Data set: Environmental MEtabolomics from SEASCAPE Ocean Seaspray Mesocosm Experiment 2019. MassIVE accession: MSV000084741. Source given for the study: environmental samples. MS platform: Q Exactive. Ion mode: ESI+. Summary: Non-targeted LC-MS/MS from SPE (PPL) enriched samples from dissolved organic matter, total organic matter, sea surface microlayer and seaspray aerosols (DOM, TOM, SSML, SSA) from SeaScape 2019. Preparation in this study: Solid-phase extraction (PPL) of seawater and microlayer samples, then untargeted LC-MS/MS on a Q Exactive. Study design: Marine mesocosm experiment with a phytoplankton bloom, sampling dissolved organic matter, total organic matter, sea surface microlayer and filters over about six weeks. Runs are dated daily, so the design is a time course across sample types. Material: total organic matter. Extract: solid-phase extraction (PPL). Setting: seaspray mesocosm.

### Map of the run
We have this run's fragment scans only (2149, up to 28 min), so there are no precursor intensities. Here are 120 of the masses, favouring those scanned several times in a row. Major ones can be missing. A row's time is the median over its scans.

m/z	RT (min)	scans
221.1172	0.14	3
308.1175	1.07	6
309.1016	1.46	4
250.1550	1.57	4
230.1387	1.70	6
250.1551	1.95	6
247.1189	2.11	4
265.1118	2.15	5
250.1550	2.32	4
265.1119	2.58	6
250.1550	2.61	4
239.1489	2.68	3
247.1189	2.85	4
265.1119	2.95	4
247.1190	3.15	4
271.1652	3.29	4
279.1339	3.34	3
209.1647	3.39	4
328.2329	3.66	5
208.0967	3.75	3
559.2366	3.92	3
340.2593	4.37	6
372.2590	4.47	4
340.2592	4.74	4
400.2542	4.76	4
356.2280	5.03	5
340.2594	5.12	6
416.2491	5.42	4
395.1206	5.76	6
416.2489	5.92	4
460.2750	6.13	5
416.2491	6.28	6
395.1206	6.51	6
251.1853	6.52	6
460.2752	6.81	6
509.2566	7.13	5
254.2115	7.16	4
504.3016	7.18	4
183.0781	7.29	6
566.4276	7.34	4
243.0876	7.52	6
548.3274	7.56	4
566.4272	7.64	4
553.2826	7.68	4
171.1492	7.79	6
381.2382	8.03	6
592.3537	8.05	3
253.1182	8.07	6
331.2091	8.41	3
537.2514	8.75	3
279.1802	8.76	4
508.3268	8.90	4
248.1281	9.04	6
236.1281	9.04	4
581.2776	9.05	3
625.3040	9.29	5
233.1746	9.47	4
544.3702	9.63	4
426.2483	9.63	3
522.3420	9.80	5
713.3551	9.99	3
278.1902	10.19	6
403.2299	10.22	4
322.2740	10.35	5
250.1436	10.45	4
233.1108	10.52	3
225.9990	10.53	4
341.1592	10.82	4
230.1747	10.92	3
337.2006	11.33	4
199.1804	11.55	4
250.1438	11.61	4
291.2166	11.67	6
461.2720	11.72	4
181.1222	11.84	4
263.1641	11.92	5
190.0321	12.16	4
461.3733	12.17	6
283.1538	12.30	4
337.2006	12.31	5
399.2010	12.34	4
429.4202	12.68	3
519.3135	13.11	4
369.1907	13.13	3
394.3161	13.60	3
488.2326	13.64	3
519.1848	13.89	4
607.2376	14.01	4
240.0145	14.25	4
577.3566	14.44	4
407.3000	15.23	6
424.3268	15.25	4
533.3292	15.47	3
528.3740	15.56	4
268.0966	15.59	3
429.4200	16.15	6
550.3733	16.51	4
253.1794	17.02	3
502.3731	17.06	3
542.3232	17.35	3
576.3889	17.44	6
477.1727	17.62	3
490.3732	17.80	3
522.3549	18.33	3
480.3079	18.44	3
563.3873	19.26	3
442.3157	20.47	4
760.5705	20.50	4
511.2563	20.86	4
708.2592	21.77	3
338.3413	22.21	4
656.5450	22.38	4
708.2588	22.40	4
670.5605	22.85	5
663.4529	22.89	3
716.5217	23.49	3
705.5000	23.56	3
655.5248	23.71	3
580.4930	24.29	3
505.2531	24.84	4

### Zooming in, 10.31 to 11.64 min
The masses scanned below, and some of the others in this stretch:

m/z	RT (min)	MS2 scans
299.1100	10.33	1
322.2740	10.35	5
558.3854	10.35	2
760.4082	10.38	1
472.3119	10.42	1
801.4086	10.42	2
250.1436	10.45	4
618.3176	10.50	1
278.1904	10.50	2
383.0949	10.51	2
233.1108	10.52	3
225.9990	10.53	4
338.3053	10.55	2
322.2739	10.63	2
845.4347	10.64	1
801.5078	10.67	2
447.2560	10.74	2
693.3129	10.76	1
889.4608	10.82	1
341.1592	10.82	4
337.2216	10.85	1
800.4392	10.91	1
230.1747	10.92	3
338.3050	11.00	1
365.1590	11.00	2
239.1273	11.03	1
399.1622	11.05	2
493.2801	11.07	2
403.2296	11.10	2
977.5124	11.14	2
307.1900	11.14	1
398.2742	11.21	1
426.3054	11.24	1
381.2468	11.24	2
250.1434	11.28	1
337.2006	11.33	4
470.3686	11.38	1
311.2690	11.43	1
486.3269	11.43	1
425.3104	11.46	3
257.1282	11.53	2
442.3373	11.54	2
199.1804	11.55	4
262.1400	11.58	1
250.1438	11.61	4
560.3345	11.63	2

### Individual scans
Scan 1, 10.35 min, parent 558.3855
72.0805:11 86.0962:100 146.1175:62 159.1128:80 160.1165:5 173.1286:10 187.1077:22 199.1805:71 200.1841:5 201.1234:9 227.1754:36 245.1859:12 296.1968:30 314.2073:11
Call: C27H52N5O7+; most likely C27H51N5O7 as [M+H]+. No structure assigned.
Annotated peaks:
  72.0805 C4H10N+
  86.0962 C5H12N+
  146.1175 C7H16NO2+
  159.1128 C7H15N2O2+
  173.1286 C8H17N2O2+
  187.1077 C8H15N2O3+
  199.1805 C11H23N2O+
  201.1234 C9H17N2O3+
  227.1754 C12H23N2O2+
  245.1859 C12H25N2O3+
  296.1968 C15H26N3O3+
  314.2073 C15H28N3O4+

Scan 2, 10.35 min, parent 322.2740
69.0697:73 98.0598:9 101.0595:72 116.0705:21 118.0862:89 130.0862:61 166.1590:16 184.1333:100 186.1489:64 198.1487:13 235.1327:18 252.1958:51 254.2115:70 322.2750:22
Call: C20H36NO2+; most likely C20H35NO2 as [M+H]+. No structure assigned.
Annotated peaks:
  69.0697 C5H9+
  98.0598 C5H8NO+
  101.0595 C5H9O2+
  116.0705 C5H10NO2+
  118.0862 C5H12NO2+
  130.0862 C6H12NO2+
  166.1590 C11H20N+
  184.1333 C10H18NO2+
  186.1489 C10H20NO2+
  198.1487 C11H20NO2+
  252.1958 C15H26NO2+ (loss of C5H10)
  254.2115 C15H28NO2+ (loss of C5H8)
  322.2750 precursor

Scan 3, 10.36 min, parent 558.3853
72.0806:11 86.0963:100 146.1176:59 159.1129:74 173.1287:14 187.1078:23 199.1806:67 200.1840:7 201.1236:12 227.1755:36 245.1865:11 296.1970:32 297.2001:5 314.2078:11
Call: C27H52N5O7+; most likely C27H51N5O7 as [M+H]+. No structure assigned.
Annotated peaks:
  72.0806 C4H10N+
  86.0963 C5H12N+
  146.1176 C7H16NO2+
  159.1129 C7H15N2O2+
  173.1287 C8H17N2O2+
  187.1078 C8H15N2O3+
  199.1806 C11H23N2O+
  201.1236 C9H17N2O3+
  227.1755 C12H23N2O2+
  245.1865 C12H25N2O3+
  296.1970 C15H26N3O3+
  314.2078 C15H28N3O4+

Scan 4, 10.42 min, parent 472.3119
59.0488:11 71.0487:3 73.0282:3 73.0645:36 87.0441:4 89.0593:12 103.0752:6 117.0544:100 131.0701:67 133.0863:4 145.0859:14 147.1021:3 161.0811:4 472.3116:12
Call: C21H46NO10+; most likely C21H42O10 as [M+NH4]+. No structure assigned.
Structure candidates for C21H42O10 [M+NH4]+, most likely first:
  0.25 COC(=O)CCOCCOCCOCCOCCOCCOCCOCCOC(C)C
  0.12 CCOCCOCCOCCOCCOCCOCCOCCOCCC(=O)OCC
  0.03 CCCOCCOCCOCCOCCOCCOCCOCCOCCC(=O)OC
  0.60 other
Annotated peaks:
  59.0488 C3H7O+
  73.0645 C4H9O+
  87.0441 C4H7O2+
  89.0593 C4H9O2+
  103.0752 C5H11O2+
  117.0544 C5H9O3+
  131.0701 C6H11O3+
  133.0863 C6H13O3+
  145.0859 C7H13O3+
  472.3116 precursor

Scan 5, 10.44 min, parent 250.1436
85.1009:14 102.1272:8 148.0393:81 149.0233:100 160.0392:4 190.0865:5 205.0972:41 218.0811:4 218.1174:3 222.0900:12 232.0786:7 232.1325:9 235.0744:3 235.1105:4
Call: The ion is C14H20NO3+. Class: Benzene and substituted derivatives.
Annotated peaks:
  85.1009 C6H13+
  102.1272 C6H16N+
  148.0393 C8H6NO2+
  149.0233 C8H5O3+
  190.0865 C11H12NO2+ (loss of C3H8O)
  232.1325 C14H18NO2+ (loss of H2O)

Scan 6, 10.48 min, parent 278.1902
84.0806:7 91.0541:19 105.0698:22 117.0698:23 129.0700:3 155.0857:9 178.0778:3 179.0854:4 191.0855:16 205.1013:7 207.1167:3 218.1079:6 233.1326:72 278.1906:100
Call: C20H23N, seen as [M+H]+. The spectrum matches Amitriptyline, CN(C)CCC=C1c2ccccc2CCc2ccccc21 (MSI level 2).
Annotated peaks:
  84.0806 C5H10N+
  91.0541 C7H7+ benzyl/tropylium
  105.0698 C8H9+
  117.0698 C9H9+
  129.0700 C10H9+
  155.0857 C12H11+
  179.0854 C14H11+ (loss of C6H13N)
  191.0855 C15H11+ (loss of C5H13N)
  205.1013 C16H13+ from *C=C1c2ccccc2CCc2ccccc21
  207.1167 C16H15+ from *C=C1c2ccccc2CCc2ccccc21
  233.1326 C18H17+ (loss of C2H7N)
  278.1906 precursor

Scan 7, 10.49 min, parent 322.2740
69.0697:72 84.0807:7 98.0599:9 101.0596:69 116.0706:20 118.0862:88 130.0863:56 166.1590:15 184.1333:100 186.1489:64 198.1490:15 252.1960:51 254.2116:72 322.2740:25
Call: C20H36NO2+; most likely C20H35NO2 as [M+H]+. No structure assigned.
Annotated peaks:
  69.0697 C5H9+
  84.0807 C5H10N+
  98.0599 C5H8NO+
  101.0596 C5H9O2+
  116.0706 C5H10NO2+
  118.0862 C5H12NO2+
  130.0863 C6H12NO2+
  166.1590 C11H20N+
  184.1333 C10H18NO2+
  186.1489 C10H20NO2+
  198.1490 C11H20NO2+
  252.1960 C15H26NO2+ (loss of C5H10)
  254.2116 C15H28NO2+ (loss of C5H8)
  322.2740 precursor

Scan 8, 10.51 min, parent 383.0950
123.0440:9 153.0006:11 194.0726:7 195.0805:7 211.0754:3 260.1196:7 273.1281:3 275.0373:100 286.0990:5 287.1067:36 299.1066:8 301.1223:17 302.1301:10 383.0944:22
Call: C21H19O5S+; most likely C21H18O5S as [M+H]+. No structure assigned. Class: Benzene and substituted derivatives.
Structure candidates for C21H18O5S [M+H]+, most likely first:
  0.20 CC1=CC(=C(c2ccc(O)c(C)c2)c2ccccc2S(=O)(=O)O)C=CC1=O
  0.12 CC1=CC(=O)C=CC1=C(c1ccc(O)cc1C)c1ccccc1S(=O)(=O)O
  0.03 cresol red, Cc1cc(C2(c3ccc(O)c(C)c3)OS(=O)(=O)c3ccccc32)ccc1O
  0.65 other
Annotated peaks:
  123.0440 C7H7O2+
  153.0006 C7H5O2S+
  195.0805 C14H11O+
  275.0373 C14H11O4S+
  287.1067 C20H15O2+ (loss of CH4O3S)
  299.1066 C21H15O2+
  301.1223 C21H17O2+ (loss of H2O3S)
  383.0944 precursor

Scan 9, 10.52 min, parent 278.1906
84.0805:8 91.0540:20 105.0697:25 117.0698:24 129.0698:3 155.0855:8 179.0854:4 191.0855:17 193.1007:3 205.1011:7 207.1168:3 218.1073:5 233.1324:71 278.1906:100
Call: [M+H]+, C20H23N, CN(C)CCC=C1c2ccccc2CCc2ccccc21, Amitriptyline [level 2].
Annotated peaks:
  84.0805 C5H10N+
  91.0540 C7H7+ benzyl/tropylium
  105.0697 C8H9+
  117.0698 C9H9+
  129.0698 C10H9+
  155.0855 C12H11+
  179.0854 C14H11+ (loss of C6H13N)
  191.0855 C15H11+ (loss of C5H13N)
  193.1007 C15H13+ (loss of C5H11N)
  205.1011 C16H13+ from *C=C1c2ccccc2CCc2ccccc21
  207.1168 C16H15+ from *C=C1c2ccccc2CCc2ccccc21
  233.1324 C18H17+ (loss of C2H7N)
  278.1906 precursor

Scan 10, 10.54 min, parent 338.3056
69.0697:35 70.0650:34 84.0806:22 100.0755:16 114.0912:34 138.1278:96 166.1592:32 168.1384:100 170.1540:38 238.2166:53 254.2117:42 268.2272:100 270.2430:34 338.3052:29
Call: The ion is C21H40NO2+.
Annotated peaks:
  69.0697 C5H9+
  70.0650 C4H8N+
  84.0806 C5H10N+
  100.0755 C5H10NO+
  114.0912 C6H12NO+
  138.1278 C9H16N+
  166.1592 C11H20N+
  168.1384 C10H18NO+
  170.1540 C10H20NO+
  238.2166 C15H28NO+
  254.2117 C15H28NO2+ (loss of C6H12)
  268.2272 C16H30NO2+ (loss of C5H10)
  270.2430 C16H32NO2+ (loss of C5H8)
  338.3052 precursor

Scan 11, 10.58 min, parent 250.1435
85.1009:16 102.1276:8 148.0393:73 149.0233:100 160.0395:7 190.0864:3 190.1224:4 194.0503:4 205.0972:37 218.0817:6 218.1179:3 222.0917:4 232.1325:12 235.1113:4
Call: The ion is C14H20NO3+. Class: Benzene and substituted derivatives.
Annotated peaks:
  85.1009 C6H13+
  102.1276 C6H16N+
  148.0393 C8H6NO2+
  149.0233 C8H5O3+
  190.1224 C12H16NO+ (loss of C2H4O2)
  232.1325 C14H18NO2+ (loss of H2O)

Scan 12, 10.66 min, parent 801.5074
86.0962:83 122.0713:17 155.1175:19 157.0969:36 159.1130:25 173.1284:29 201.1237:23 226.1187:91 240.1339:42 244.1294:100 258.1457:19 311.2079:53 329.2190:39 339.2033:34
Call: C37H69N8O11+; most likely C37H68N8O11 as [M+H]+. No structure assigned. Class: Carboxylic acids and derivatives.
Annotated peaks:
  86.0962 C5H12N+
  122.0713 C6H8N3+
  155.1175 C8H15N2O+
  157.0969 C7H13N2O2+
  159.1130 C7H15N2O2+
  173.1284 C8H17N2O2+
  201.1237 C9H17N2O3+
  226.1187 C10H16N3O3+
  240.1339 C11H18N3O3+
  258.1457 C12H16N7+
  311.2079 C15H27N4O3+

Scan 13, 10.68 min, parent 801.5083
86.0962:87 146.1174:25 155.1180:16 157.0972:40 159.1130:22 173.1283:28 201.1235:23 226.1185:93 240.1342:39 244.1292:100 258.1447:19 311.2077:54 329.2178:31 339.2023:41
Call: The ion is C37H69N8O11+. Class: Carboxylic acids and derivatives.
Annotated peaks:
  86.0962 C5H12N+
  146.1174 C7H16NO2+
  155.1180 C8H15N2O+
  157.0972 C7H13N2O2+
  159.1130 C7H15N2O2+
  173.1283 C8H17N2O2+
  201.1235 C9H17N2O3+
  226.1185 C10H16N3O3+
  240.1342 C11H18N3O3+
  244.1292 C10H18N3O4+
  258.1447 C11H20N3O4+
  311.2077 C15H27N4O3+
  329.2178 C15H29N4O4+

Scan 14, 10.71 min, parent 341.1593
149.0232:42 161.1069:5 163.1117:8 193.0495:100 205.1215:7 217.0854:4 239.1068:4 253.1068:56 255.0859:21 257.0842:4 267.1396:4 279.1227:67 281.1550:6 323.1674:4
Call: C17H25O7+; most likely C17H24O7 as [M+H]+. No structure assigned. Class: Benzene and substituted derivatives.
Annotated peaks:
  149.0232 C8H5O3+
  163.1117 C11H15O+
  193.0495 C10H9O4+
  205.1215 C13H17O2+
  239.1068 C16H15O2+
  253.1068 C13H17O5+ (loss of C4H8O2)
  255.0859 C12H15O6+ (loss of C5H10O)
  279.1227 C15H19O5+ (loss of C2H6O2)

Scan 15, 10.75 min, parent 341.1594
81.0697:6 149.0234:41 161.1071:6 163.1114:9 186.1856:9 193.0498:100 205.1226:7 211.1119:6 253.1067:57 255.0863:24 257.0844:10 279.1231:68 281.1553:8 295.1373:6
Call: C17H25O7+; most likely C17H24O7 as [M+H]+. No structure assigned. Class: Benzene and substituted derivatives.
Annotated peaks:
  81.0697 C6H9+
  149.0234 C8H5O3+
  163.1114 C11H15O+
  193.0498 C10H9O4+
  205.1226 C13H17O2+
  211.1119 C15H15O+
  253.1067 C13H17O5+ (loss of C4H8O2)
  255.0863 C12H15O6+ (loss of C5H10O)
  279.1231 C15H19O5+ (loss of C2H6O2)

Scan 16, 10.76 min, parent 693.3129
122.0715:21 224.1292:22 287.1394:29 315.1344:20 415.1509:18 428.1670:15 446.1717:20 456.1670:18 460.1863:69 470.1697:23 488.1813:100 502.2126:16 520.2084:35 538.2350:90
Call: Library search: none. No confident formula. Small ions: 122.0715 C6H8N3+.

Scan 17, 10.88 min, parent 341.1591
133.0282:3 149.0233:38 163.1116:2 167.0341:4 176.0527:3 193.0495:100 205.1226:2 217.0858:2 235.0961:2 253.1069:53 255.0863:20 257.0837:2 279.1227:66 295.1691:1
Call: C17H25O7+; most likely C17H24O7 as [M+H]+. No structure assigned.
Annotated peaks:
  149.0233 C8H5O3+
  193.0495 C10H9O4+
  253.1069 C13H17O5+ (loss of C4H8O2)
  255.0863 C12H15O6+ (loss of C5H10O)
  279.1227 C15H19O5+ (loss of C2H6O2)

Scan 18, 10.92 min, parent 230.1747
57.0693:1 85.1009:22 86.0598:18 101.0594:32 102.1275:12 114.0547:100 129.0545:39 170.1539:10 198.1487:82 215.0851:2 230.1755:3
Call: C12H24NO3+; most likely C12H23NO3 as [M+H]+. No structure assigned. Class: Fatty Acyls.
Annotated peaks:
  85.1009 C6H13+
  86.0598 C4H8NO+
  101.0594 C5H9O2+
  102.1275 C6H16N+
  114.0547 C5H8NO2+
  129.0545 C6H9O3+
  170.1539 C10H20NO+ (loss of C2H4O2)
  198.1487 C11H20NO2+ (loss of CH4O)
  230.1755 precursor

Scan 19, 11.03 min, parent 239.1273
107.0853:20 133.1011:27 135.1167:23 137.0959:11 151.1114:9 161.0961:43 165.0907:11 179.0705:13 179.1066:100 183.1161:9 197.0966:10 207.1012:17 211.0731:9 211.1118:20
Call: C13H19O4+; most likely C13H18O4 as [M+H]+. No structure assigned.
Annotated peaks:
  107.0853 C8H11+
  133.1011 C10H13+
  135.1167 C10H15+
  137.0959 C9H13O+
  151.1114 C10H15O+ (loss of C3H4O3)
  161.0961 C11H13O+ (loss of C2H6O3)
  165.0907 C10H13O2+ (loss of C3H6O2)
  179.0705 C10H11O3+ (loss of C3H8O)
  179.1066 C11H15O2+ (loss of C2H4O2)
  207.1012 C12H15O3+ (loss of CH4O)

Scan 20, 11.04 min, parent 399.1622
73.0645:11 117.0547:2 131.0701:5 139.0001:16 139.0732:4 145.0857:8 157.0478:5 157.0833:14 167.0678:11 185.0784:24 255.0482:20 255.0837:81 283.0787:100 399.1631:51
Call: C17H28NaO9+; most likely C17H28O9 as [M+Na]+. No structure assigned.
Annotated peaks:
  73.0645 C4H9O+
  131.0701 C6H11O3+
  139.0001 C4H4NaO4+
  145.0857 C7H13O3+
  157.0478 C5H10NaO4+
  157.0833 C6H14NaO3+
  167.0678 C7H12NaO3+
  185.0784 C7H14NaO4+
  255.0482 C9H12NaO7+
  255.0837 C10H16NaO6+
  283.0787 C11H16NaO7+
  399.1631 precursor

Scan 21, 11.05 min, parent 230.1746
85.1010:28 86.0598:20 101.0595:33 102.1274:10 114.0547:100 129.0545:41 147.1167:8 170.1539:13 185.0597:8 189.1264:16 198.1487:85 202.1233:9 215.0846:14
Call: C12H24NO3+; most likely C12H23NO3 as [M+H]+. No structure assigned. Class: Fatty Acyls.
Annotated peaks:
  85.1010 C6H13+
  86.0598 C4H8NO+
  101.0595 C5H9O2+
  102.1274 C6H16N+
  114.0547 C5H8NO2+
  129.0545 C6H9O3+
  147.1167 C11H15+
  170.1539 C10H20NO+ (loss of C2H4O2)
  198.1487 C11H20NO2+ (loss of CH4O)

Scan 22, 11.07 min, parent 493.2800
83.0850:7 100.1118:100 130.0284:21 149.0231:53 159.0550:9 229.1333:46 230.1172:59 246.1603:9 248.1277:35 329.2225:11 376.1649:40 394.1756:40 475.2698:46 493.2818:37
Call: The ion is C28H37N4O4+. Class: Benzene and substituted derivatives.
Annotated peaks:
  83.0850 C6H11+
  100.1118 C6H14N+
  149.0231 C8H5O3+
  159.0550 C9H7N2O+
  229.1333 C14H17N2O+
  230.1172 C14H16NO2+
  246.1603 C14H20N3O+
  248.1277 C14H18NO3+
  329.2225 C20H29N2O2+
  376.1649 C22H22N3O3+
  394.1756 C22H24N3O4+ (loss of C6H13N)
  475.2698 C28H35N4O3+ (loss of H2O)
  493.2818 precursor

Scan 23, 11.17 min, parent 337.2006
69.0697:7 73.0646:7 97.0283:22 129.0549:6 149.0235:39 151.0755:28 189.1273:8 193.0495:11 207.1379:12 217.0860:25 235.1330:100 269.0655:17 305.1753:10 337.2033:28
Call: The ion is C19H29O5+.
Annotated peaks:
  69.0697 C5H9+
  73.0646 C4H9O+
  97.0283 C5H5O2+
  129.0549 C6H9O3+
  149.0235 C8H5O3+
  151.0755 C9H11O2+
  189.1273 C13H17O+
  193.0495 C10H9O4+
  207.1379 C13H19O2+
  235.1330 C14H19O3+
  305.1753 C18H25O4+ (loss of CH4O)
  337.2033 precursor

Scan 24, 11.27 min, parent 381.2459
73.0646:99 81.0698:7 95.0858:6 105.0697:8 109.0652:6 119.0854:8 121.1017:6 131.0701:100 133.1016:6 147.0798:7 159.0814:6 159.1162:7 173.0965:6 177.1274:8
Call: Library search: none. Ranked ion formulas (unconfirmed): C22H37O3S+ 0.40. Small ions: 159.1162 C12H15+, 133.1016 C10H13+, 131.0701 C6H11O3+, 119.0854 C9H11+, 109.0652 C7H9O+, 105.0697 C8H9+, 95.0858 C7H11+, 81.0698 C6H9+, 73.0646 C4H9O+.

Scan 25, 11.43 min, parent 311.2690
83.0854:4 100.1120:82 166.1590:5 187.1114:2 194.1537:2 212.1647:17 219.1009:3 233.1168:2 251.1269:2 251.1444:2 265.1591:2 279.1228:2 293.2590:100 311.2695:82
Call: Tentatively 1,8-diazacycloicosane-9,20-dione, O=C1CCCCCCCCCCC(=O)NCCCCCCN1 (C18H34N2O2, [M+H]+).
Structure candidates for C18H34N2O2 [M+H]+, most likely first:
  0.52 1,8-diazacycloicosane-9,20-dione, O=C1CCCCCCCCCCC(=O)NCCCCCCN1
  0.48 other
Annotated peaks:
  83.0854 C6H11+
  100.1120 C6H14N+
  166.1590 C11H20N+
  212.1647 C12H22NO2+ (loss of C6H13N)
  293.2590 C18H33N2O+ (loss of H2O)
  311.2695 precursor

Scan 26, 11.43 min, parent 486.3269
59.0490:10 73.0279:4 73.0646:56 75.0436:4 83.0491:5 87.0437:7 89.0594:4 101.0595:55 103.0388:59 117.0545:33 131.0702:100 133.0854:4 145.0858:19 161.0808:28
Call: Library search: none. Ranked ion formulas (unconfirmed): C22H48NO10+ 0.51. Top candidate: [M+NH4]+ of C22H44O10. Under C22H48NO10+: peaks explained: 161.0808 C7H13O4+, 145.0858 C7H13O3+, 131.0702 C6H11O3+, 117.0545 C5H9O3+, 103.0388 C4H7O3+, 101.0595 C5H9O2+, 89.0594 C4H9O2+, 87.0437 C4H7O2+, 83.0491 C5H7O+, 73.0646 C4H9O+, 59.0490 C3H7O+.

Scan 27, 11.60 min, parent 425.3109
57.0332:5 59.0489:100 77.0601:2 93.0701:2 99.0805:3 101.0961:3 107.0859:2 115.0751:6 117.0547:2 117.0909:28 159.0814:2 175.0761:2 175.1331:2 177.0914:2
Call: [M+H]+, C21H44O8, CC(O)COC(C)COC(C)COC(C)COC(C)COC(C)COC(C)CO, PPG (7) [level 2]. Belongs to Organic oxygen compounds / Organooxygen compounds.
Annotated peaks:
  57.0332 C3H5O+
  59.0489 C3H7O+
  99.0805 C6H11O+
  115.0751 C6H11O2+
  117.0909 C6H13O2+
  175.1331 C9H19O3+

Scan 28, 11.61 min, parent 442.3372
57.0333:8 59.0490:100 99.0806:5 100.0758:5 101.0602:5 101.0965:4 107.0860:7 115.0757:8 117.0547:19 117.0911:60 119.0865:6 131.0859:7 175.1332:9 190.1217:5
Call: Elutes with scan 27, and together they fit one molecule, C21H44O8, as [M+H]+ there and [M+NH4]+ here. [M+NH4]+ of C21H44O8, probably PPG (7), CC(O)COC(C)COC(C)COC(C)COC(C)COC(C)COC(C)CO. Class: Organooxygen compounds.
Structure candidates for C21H44O8 [M+NH4]+, most likely first:
  0.82 PPG (7), CC(O)COC(C)COC(C)COC(C)COC(C)COC(C)COC(C)CO
  0.03 CC(O)COCC(C)OCC(C)OCC(C)OCC(C)OCC(C)OCC(C)O
  0.15 other
Annotated peaks:
  57.0333 C3H5O+
  59.0490 C3H7O+
  99.0806 C6H11O+
  101.0602 C5H9O2+
  101.0965 C6H13O+
  107.0860 C8H11+
  115.0757 C6H11O2+
  117.0547 C5H9O3+
  117.0911 C6H13O2+
  131.0859 C10H11+
  175.1332 C9H19O3+
  190.1217 C12H16NO+

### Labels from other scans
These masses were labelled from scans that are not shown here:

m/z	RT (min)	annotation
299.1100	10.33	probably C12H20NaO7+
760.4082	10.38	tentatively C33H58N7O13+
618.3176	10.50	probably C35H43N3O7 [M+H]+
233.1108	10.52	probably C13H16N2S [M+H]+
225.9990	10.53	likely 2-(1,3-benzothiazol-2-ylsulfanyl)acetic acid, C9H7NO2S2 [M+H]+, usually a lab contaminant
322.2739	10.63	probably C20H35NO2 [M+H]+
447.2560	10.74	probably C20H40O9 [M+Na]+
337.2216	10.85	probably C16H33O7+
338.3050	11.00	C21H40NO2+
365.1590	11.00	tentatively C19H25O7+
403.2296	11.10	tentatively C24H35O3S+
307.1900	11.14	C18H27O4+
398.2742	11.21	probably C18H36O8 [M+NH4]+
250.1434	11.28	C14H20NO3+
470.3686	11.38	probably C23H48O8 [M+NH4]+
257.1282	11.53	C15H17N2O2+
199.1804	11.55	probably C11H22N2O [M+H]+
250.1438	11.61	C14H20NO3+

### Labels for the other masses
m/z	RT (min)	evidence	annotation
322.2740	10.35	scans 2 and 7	probably C20H35NO2 [M+H]+
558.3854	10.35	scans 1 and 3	probably C27H51N5O7 [M+H]+
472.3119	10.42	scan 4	probably C21H42O10 [M+NH4]+
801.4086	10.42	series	likely an ethoxylated polymer, one of a series with steps of C2H4O
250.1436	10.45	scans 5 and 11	C14H20NO3+
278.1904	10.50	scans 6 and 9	putatively Amitriptyline, C20H23N [M+H]+
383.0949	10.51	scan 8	probably C21H18O5S [M+H]+
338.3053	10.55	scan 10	C21H40NO2+
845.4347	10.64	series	likely an ethoxylated polymer, one of a series with steps of C2H4O
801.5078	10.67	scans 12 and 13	probably C37H68N8O11 [M+H]+
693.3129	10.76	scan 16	unknown
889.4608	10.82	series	likely an ethoxylated polymer, one of a series with steps of C2H4O
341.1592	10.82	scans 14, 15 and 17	probably C17H24O7 [M+H]+
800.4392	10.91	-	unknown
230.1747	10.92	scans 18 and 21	probably C12H23NO3 [M+H]+
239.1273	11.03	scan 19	probably C13H18O4 [M+H]+
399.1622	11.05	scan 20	probably C17H28O9 [M+Na]+
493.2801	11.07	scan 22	C28H37N4O4+
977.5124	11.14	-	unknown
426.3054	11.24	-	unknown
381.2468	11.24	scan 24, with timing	probably [M+H]+ of the molecule that gives 398.2742 (C18H36O8)
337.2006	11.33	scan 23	C19H29O5+
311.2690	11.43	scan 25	tentatively 1,8-diazacycloicosane-9,20-dione, C18H34N2O2 [M+H]+, usually a lab contaminant
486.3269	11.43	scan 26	unknown
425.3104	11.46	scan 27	putatively PPG (7), C21H44O8 [M+H]+, usually a lab contaminant
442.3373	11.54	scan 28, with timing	probably [M+NH4]+ of the molecule that gives 425.3104 (putatively PPG (7)), usually a lab contaminant
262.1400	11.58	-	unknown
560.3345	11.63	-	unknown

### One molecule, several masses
- At 11.21 min, 2 masses probably come from one molecule, C18H36O8: 398.2742 [M+NH4]+ and 381.2468 [M+H]+.
- At 11.46 min, 2 masses probably come from one molecule, putatively PPG (7) (C21H44O8), usually a lab contaminant: 425.3104 [M+H]+ and 442.3373 [M+NH4]+.